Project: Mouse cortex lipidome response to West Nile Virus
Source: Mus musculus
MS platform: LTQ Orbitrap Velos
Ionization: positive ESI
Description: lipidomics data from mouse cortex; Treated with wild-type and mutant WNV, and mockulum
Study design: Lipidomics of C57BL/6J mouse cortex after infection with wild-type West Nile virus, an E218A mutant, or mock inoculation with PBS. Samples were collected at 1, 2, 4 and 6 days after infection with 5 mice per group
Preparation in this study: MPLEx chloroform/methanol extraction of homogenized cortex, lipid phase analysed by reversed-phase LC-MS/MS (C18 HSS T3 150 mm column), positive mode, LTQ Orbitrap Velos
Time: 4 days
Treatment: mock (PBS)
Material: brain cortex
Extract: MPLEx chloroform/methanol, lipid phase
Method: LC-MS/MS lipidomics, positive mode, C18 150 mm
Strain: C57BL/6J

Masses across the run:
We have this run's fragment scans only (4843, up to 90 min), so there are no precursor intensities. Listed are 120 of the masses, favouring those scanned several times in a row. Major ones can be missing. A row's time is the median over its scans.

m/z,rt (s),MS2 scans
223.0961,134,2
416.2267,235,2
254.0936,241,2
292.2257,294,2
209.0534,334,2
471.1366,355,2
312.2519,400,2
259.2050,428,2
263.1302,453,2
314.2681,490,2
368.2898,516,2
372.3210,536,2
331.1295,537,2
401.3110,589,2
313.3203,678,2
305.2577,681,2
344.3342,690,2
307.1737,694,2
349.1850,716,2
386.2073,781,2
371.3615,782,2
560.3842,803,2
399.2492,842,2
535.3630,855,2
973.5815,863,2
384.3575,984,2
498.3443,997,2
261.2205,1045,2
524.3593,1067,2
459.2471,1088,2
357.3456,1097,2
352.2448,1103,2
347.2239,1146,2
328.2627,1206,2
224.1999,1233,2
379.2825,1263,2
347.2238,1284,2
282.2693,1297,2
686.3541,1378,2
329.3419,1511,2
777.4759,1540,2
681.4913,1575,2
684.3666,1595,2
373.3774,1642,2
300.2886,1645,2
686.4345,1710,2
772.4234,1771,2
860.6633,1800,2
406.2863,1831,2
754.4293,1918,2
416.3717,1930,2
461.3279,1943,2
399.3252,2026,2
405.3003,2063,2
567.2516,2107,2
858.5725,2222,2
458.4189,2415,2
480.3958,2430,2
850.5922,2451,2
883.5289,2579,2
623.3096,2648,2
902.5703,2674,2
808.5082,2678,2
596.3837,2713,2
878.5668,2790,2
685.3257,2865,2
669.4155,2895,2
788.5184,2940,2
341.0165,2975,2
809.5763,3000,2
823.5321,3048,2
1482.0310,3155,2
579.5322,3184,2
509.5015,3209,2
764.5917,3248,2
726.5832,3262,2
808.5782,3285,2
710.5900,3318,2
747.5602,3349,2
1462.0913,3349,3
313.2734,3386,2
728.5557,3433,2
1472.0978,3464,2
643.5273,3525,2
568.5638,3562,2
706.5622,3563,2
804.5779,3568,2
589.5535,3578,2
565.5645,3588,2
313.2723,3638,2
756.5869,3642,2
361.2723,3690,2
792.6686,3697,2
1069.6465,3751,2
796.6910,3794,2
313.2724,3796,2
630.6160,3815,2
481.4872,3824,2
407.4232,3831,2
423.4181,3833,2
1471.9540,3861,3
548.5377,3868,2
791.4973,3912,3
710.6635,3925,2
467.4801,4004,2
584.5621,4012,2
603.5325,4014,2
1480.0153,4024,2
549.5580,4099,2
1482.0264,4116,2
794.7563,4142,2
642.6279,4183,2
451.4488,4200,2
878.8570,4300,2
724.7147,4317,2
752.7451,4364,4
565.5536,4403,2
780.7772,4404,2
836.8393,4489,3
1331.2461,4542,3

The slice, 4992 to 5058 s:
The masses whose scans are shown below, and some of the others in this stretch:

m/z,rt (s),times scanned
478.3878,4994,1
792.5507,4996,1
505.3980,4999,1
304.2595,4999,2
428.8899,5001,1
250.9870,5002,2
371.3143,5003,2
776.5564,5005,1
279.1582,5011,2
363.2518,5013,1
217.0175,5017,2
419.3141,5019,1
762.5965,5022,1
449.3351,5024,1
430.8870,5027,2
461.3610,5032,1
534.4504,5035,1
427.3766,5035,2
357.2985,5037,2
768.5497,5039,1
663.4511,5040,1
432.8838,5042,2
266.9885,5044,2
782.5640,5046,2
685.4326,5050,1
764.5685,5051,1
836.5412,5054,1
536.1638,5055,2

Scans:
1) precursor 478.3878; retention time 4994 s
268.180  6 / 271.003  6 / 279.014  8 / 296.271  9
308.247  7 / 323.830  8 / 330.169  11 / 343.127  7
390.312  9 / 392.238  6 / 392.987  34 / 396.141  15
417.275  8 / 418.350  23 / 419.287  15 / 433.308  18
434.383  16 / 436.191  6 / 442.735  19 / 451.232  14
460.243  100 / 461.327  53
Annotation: Tentative composition C29H52NO4+. A better scan would help confirm this. Much of the strong signal is not assigned to this ion.

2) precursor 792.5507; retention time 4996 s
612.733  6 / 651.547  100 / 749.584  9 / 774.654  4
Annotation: Ion formula C45H79NO8P+; adduct and structure open. Estimated probability 0.98. Class: Glycerophospholipids. A better scan would help confirm this.
Peak assignments:
651.547 C40H76O4P+

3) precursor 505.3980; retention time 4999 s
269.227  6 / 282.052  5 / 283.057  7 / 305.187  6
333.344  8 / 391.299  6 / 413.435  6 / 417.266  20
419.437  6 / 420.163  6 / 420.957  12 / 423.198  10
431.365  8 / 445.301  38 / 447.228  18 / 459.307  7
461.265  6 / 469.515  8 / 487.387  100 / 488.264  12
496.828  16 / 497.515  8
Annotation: Tentative composition C30H53N2O4+.

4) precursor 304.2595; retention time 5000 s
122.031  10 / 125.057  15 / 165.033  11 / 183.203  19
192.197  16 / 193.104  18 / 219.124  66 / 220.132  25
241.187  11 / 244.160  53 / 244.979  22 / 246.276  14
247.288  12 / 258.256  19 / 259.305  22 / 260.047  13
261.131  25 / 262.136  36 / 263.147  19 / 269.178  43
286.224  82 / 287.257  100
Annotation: Tentative composition C18H35NNaO+. Another ion of the same compound would help confirm this. Much of the strong signal is not assigned to this ion.

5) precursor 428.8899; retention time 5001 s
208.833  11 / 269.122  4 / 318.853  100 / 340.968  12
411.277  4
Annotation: Reads as inorganic or metal-containing ion. Estimated probability 0.80.

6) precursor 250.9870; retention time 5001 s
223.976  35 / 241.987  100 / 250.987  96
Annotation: Reads as inorganic or metal-containing ion. Estimated probability 0.80.

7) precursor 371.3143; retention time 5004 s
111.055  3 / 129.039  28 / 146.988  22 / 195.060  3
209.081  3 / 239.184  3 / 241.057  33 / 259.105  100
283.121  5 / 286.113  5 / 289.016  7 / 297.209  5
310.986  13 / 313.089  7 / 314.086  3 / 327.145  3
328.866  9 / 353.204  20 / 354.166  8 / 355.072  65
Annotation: Tentative composition C22H43O4+. A better scan would help confirm this. Much of the strong signal is not assigned to this ion.

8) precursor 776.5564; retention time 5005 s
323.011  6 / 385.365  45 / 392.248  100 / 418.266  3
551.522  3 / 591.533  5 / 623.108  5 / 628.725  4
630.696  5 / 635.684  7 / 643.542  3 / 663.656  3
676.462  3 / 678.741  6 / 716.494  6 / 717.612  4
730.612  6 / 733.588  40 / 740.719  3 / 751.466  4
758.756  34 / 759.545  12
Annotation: Tentatively the lipid PE 40:5 (C45H80NO8P, [M+H-H2O]+). A better scan would help confirm this. Estimated probability 0.69.
Peak assignments:
385.365 C24H49O3+
591.533 C38H71O4+

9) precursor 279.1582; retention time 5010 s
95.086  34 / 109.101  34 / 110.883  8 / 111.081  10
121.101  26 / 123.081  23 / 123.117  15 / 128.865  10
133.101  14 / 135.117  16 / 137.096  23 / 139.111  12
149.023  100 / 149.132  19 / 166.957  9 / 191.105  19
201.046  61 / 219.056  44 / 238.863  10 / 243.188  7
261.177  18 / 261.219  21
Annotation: C16H23O4+; most likely C16H22O4 as [M+H]+. No structure assigned. Estimated probability 0.96.
Peak assignments:
95.086 C7H11+
109.101 C8H13+
111.081 C7H11O+
121.101 C9H13+
123.081 C8H11O+
123.117 C9H15+
133.101 C10H13+
135.117 C10H15+
137.096 C9H13O+
139.111 C9H15O+
149.023 C8H5O3+
149.132 C11H17+

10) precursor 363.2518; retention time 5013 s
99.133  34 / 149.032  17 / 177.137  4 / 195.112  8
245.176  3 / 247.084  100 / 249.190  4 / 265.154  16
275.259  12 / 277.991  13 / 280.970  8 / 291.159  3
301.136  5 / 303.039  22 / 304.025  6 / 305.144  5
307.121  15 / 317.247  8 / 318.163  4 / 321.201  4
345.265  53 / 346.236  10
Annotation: Tentative composition C22H35O4+. A better scan would help confirm this. Much of the strong signal is not assigned to this ion.

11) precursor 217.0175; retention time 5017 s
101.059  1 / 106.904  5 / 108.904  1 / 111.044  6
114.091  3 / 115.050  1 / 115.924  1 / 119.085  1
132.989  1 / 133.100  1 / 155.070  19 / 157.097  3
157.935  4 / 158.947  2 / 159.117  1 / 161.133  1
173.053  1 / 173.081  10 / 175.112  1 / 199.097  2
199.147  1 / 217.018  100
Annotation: Formula: undetermined. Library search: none.

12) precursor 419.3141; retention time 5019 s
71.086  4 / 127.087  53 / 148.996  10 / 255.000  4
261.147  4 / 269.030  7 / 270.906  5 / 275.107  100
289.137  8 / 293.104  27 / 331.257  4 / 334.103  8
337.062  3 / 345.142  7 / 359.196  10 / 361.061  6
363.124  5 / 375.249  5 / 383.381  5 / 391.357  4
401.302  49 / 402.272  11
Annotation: Tentative composition C26H43O4+. Much of the strong signal is not assigned to this ion.

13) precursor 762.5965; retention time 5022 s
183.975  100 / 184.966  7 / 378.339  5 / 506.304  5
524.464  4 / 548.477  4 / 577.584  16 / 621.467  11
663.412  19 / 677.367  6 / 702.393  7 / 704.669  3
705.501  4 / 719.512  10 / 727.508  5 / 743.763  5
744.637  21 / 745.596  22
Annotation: Tentative composition C42H85NO8P+. Much of the strong signal is not assigned to this ion.

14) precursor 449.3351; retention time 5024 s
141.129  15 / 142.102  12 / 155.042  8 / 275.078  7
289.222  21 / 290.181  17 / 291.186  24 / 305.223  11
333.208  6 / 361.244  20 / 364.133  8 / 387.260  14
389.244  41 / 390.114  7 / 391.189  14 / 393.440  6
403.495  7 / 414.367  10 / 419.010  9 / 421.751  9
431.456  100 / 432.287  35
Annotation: Tentative composition C26H45N2O4+. A better scan would help confirm this. Much of the strong signal is not assigned to this ion.

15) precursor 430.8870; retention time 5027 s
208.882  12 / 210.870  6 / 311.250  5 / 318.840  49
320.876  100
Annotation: Reads as inorganic or metal-containing ion. A better scan would help confirm this. Estimated probability 0.78.

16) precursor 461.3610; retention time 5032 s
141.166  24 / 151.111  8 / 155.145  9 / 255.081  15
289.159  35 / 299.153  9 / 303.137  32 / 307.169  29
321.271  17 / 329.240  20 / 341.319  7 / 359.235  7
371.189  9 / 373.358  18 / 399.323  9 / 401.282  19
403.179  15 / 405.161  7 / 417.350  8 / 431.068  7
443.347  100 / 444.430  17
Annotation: Tentative composition C29H49O4+. Much of the strong signal is not assigned to this ion.

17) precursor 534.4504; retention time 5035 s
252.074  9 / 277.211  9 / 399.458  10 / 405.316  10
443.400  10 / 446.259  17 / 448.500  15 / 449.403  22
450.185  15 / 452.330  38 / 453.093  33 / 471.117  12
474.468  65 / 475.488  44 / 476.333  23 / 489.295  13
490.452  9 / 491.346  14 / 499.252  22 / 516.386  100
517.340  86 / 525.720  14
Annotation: Tentative composition C33H60NO4+. Much of the strong signal is not assigned to this ion.

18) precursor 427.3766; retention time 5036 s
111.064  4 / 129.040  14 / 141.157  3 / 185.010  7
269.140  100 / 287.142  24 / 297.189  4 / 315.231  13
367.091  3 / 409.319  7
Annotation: Ion formula C26H51O4+; adduct and structure open. A better scan would help confirm this. Much of the strong signal is not assigned to this ion.

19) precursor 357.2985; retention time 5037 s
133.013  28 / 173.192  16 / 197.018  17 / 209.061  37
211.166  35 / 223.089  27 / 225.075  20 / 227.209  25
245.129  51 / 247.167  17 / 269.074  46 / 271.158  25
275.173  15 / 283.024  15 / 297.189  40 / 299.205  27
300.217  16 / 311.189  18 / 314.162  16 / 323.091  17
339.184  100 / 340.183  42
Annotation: Tentative composition C21H41O4+. A better scan would help confirm this. Much of the strong signal is not assigned to this ion.

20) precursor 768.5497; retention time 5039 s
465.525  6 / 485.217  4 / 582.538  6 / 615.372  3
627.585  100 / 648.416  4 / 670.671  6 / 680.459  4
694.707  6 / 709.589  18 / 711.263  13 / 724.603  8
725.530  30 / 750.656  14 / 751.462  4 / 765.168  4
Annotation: Tentative composition C43H79NO8P+. Estimated probability 0.56.

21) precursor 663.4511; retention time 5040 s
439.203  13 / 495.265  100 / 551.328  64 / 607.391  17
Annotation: [M+H]+ of C42H63O4P, probably Tris(2,4-di-tert-butylphenyl)phosphate, CC(C)(C)c1ccc(OP(=O)(Oc2ccc(C(C)(C)C)cc2C(C)(C)C)Oc2ccc(C(C)(C)C)cc2C(C)(C)C)c(C(C)(C)C)c1. Estimated probability 0.80. Class: Organic phosphoric acids and derivatives.
Structure candidates for C42H63O4P [M+H]+, most likely first:
0.80 Tris(2,4-di-tert-butylphenyl)phosphate, CC(C)(C)c1ccc(OP(=O)(Oc2ccc(C(C)(C)C)cc2C(C)(C)C)Oc2ccc(C(C)(C)C)cc2C(C)(C)C)c(C(C)(C)C)c1
0.04 tris(3,5-ditert-butylphenyl) phosphate, CC(C)(C)c1cc(OP(=O)(Oc2cc(C(C)(C)C)cc(C(C)(C)C)c2)Oc2cc(C(C)(C)C)cc(C(C)(C)C)c2)cc(C(C)(C)C)c1
0.16 other
Peak assignments:
439.203 C26H32O4P+
495.265 C30H40O4P+
551.328 C34H48O4P+
607.391 C38H56O4P+

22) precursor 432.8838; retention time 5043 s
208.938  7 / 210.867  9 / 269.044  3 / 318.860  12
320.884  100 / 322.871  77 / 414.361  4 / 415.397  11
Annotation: Reads as inorganic or metal-containing ion. A better scan would help confirm this. Estimated probability 0.78.

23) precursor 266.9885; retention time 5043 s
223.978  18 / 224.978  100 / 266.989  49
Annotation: Reads as inorganic or metal-containing ion. Estimated probability 0.80.

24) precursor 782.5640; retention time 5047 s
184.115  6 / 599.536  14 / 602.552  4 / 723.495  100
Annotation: Likely the lipid PC 34:1 (C42H82NO8P, [M+Na]+). Estimated probability 0.72.
Peak assignments:
723.495 C39H73NaO8P+

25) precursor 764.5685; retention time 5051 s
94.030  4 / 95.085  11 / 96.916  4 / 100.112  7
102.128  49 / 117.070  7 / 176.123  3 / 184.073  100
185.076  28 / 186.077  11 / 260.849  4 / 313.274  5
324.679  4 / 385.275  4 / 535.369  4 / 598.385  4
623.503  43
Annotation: By mass alone: 117.070 C9H9+, 102.128 C6H16N+, 100.112 C6H14N+, 95.085 C7H11+. Formula: undetermined. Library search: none.

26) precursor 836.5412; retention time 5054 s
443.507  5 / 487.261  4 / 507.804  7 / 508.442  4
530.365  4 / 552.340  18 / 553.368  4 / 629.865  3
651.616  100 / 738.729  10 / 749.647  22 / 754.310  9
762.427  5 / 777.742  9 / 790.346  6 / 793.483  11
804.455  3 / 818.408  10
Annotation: Tentative composition C46H79NO10P+. A better scan would help confirm this.

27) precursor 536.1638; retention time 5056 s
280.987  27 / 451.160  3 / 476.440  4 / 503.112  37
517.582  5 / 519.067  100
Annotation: Reads as siloxane background ion. A better scan would help confirm this. Estimated probability 0.93.

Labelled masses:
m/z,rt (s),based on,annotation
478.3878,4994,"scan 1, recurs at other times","tentatively C29H52NO4+ (the spectrum may be mixed) (perhaps background, or a peak's tail)"
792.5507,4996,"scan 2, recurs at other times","probably C45H79NO8P+ (perhaps background, or a peak's tail)"
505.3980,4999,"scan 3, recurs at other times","tentatively C30H53N2O4+ (perhaps background, or a peak's tail)"
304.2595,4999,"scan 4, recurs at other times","tentatively C18H35NNaO+ (the spectrum may be mixed) (perhaps background, or a peak's tail)"
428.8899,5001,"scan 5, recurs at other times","probably an inorganic or metal-containing ion (perhaps background, or a peak's tail)"
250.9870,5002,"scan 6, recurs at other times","probably an inorganic or metal-containing ion (perhaps background, or a peak's tail)"
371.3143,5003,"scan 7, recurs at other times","tentatively C22H43O4+ (the spectrum may be mixed) (perhaps background, or a peak's tail)"
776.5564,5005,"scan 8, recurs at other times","tentatively PE 40:5, C45H80NO8P [M+H-H2O]+ (perhaps background, or a peak's tail)"
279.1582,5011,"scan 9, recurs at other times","probably C16H22O4 [M+H]+ (perhaps background, or a peak's tail)"
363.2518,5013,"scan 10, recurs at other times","tentatively C22H35O4+ (the spectrum may be mixed) (perhaps background, or a peak's tail)"
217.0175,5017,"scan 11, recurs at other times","unassigned (perhaps background, or a peak's tail)"
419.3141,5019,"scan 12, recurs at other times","tentatively C26H43O4+ (the spectrum may be mixed) (perhaps background, or a peak's tail)"
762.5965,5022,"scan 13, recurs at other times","tentatively C42H85NO8P+ (the spectrum may be mixed) (perhaps background, or a peak's tail)"
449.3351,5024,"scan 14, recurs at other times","tentatively C26H45N2O4+ (the spectrum may be mixed) (perhaps background, or a peak's tail)"
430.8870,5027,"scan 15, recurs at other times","probably an inorganic or metal-containing ion (perhaps background, or a peak's tail)"
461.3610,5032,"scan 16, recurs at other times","tentatively C29H49O4+ (the spectrum may be mixed) (perhaps background, or a peak's tail)"
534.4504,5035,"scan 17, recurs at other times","tentatively C33H60NO4+ (the spectrum may be mixed) (perhaps background, or a peak's tail)"
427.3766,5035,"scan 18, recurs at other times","probably C26H51O4+ (the spectrum may be mixed) (perhaps background, or a peak's tail)"
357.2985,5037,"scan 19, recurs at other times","tentatively C21H41O4+ (the spectrum may be mixed) (perhaps background, or a peak's tail)"
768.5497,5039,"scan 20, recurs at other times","tentatively C43H79NO8P+ (perhaps background, or a peak's tail)"
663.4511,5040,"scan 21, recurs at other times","likely Tris(2,4-di-tert-butylphenyl)phosphate, C42H63O4P [M+H]+, usually a lab contaminant (perhaps background, or a peak's tail)"
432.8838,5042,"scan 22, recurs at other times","probably an inorganic or metal-containing ion (perhaps background, or a peak's tail)"
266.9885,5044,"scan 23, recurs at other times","probably an inorganic or metal-containing ion (perhaps background, or a peak's tail)"
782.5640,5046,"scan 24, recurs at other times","likely PC 34:1, C42H82NO8P [M+Na]+ (perhaps background, or a peak's tail)"
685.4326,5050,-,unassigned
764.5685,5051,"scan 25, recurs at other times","unassigned (perhaps background, or a peak's tail)"
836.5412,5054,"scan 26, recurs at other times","tentatively C46H79NO10P+ (perhaps background, or a peak's tail)"
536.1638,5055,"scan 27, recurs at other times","probably a siloxane background ion (perhaps background, or a peak's tail)"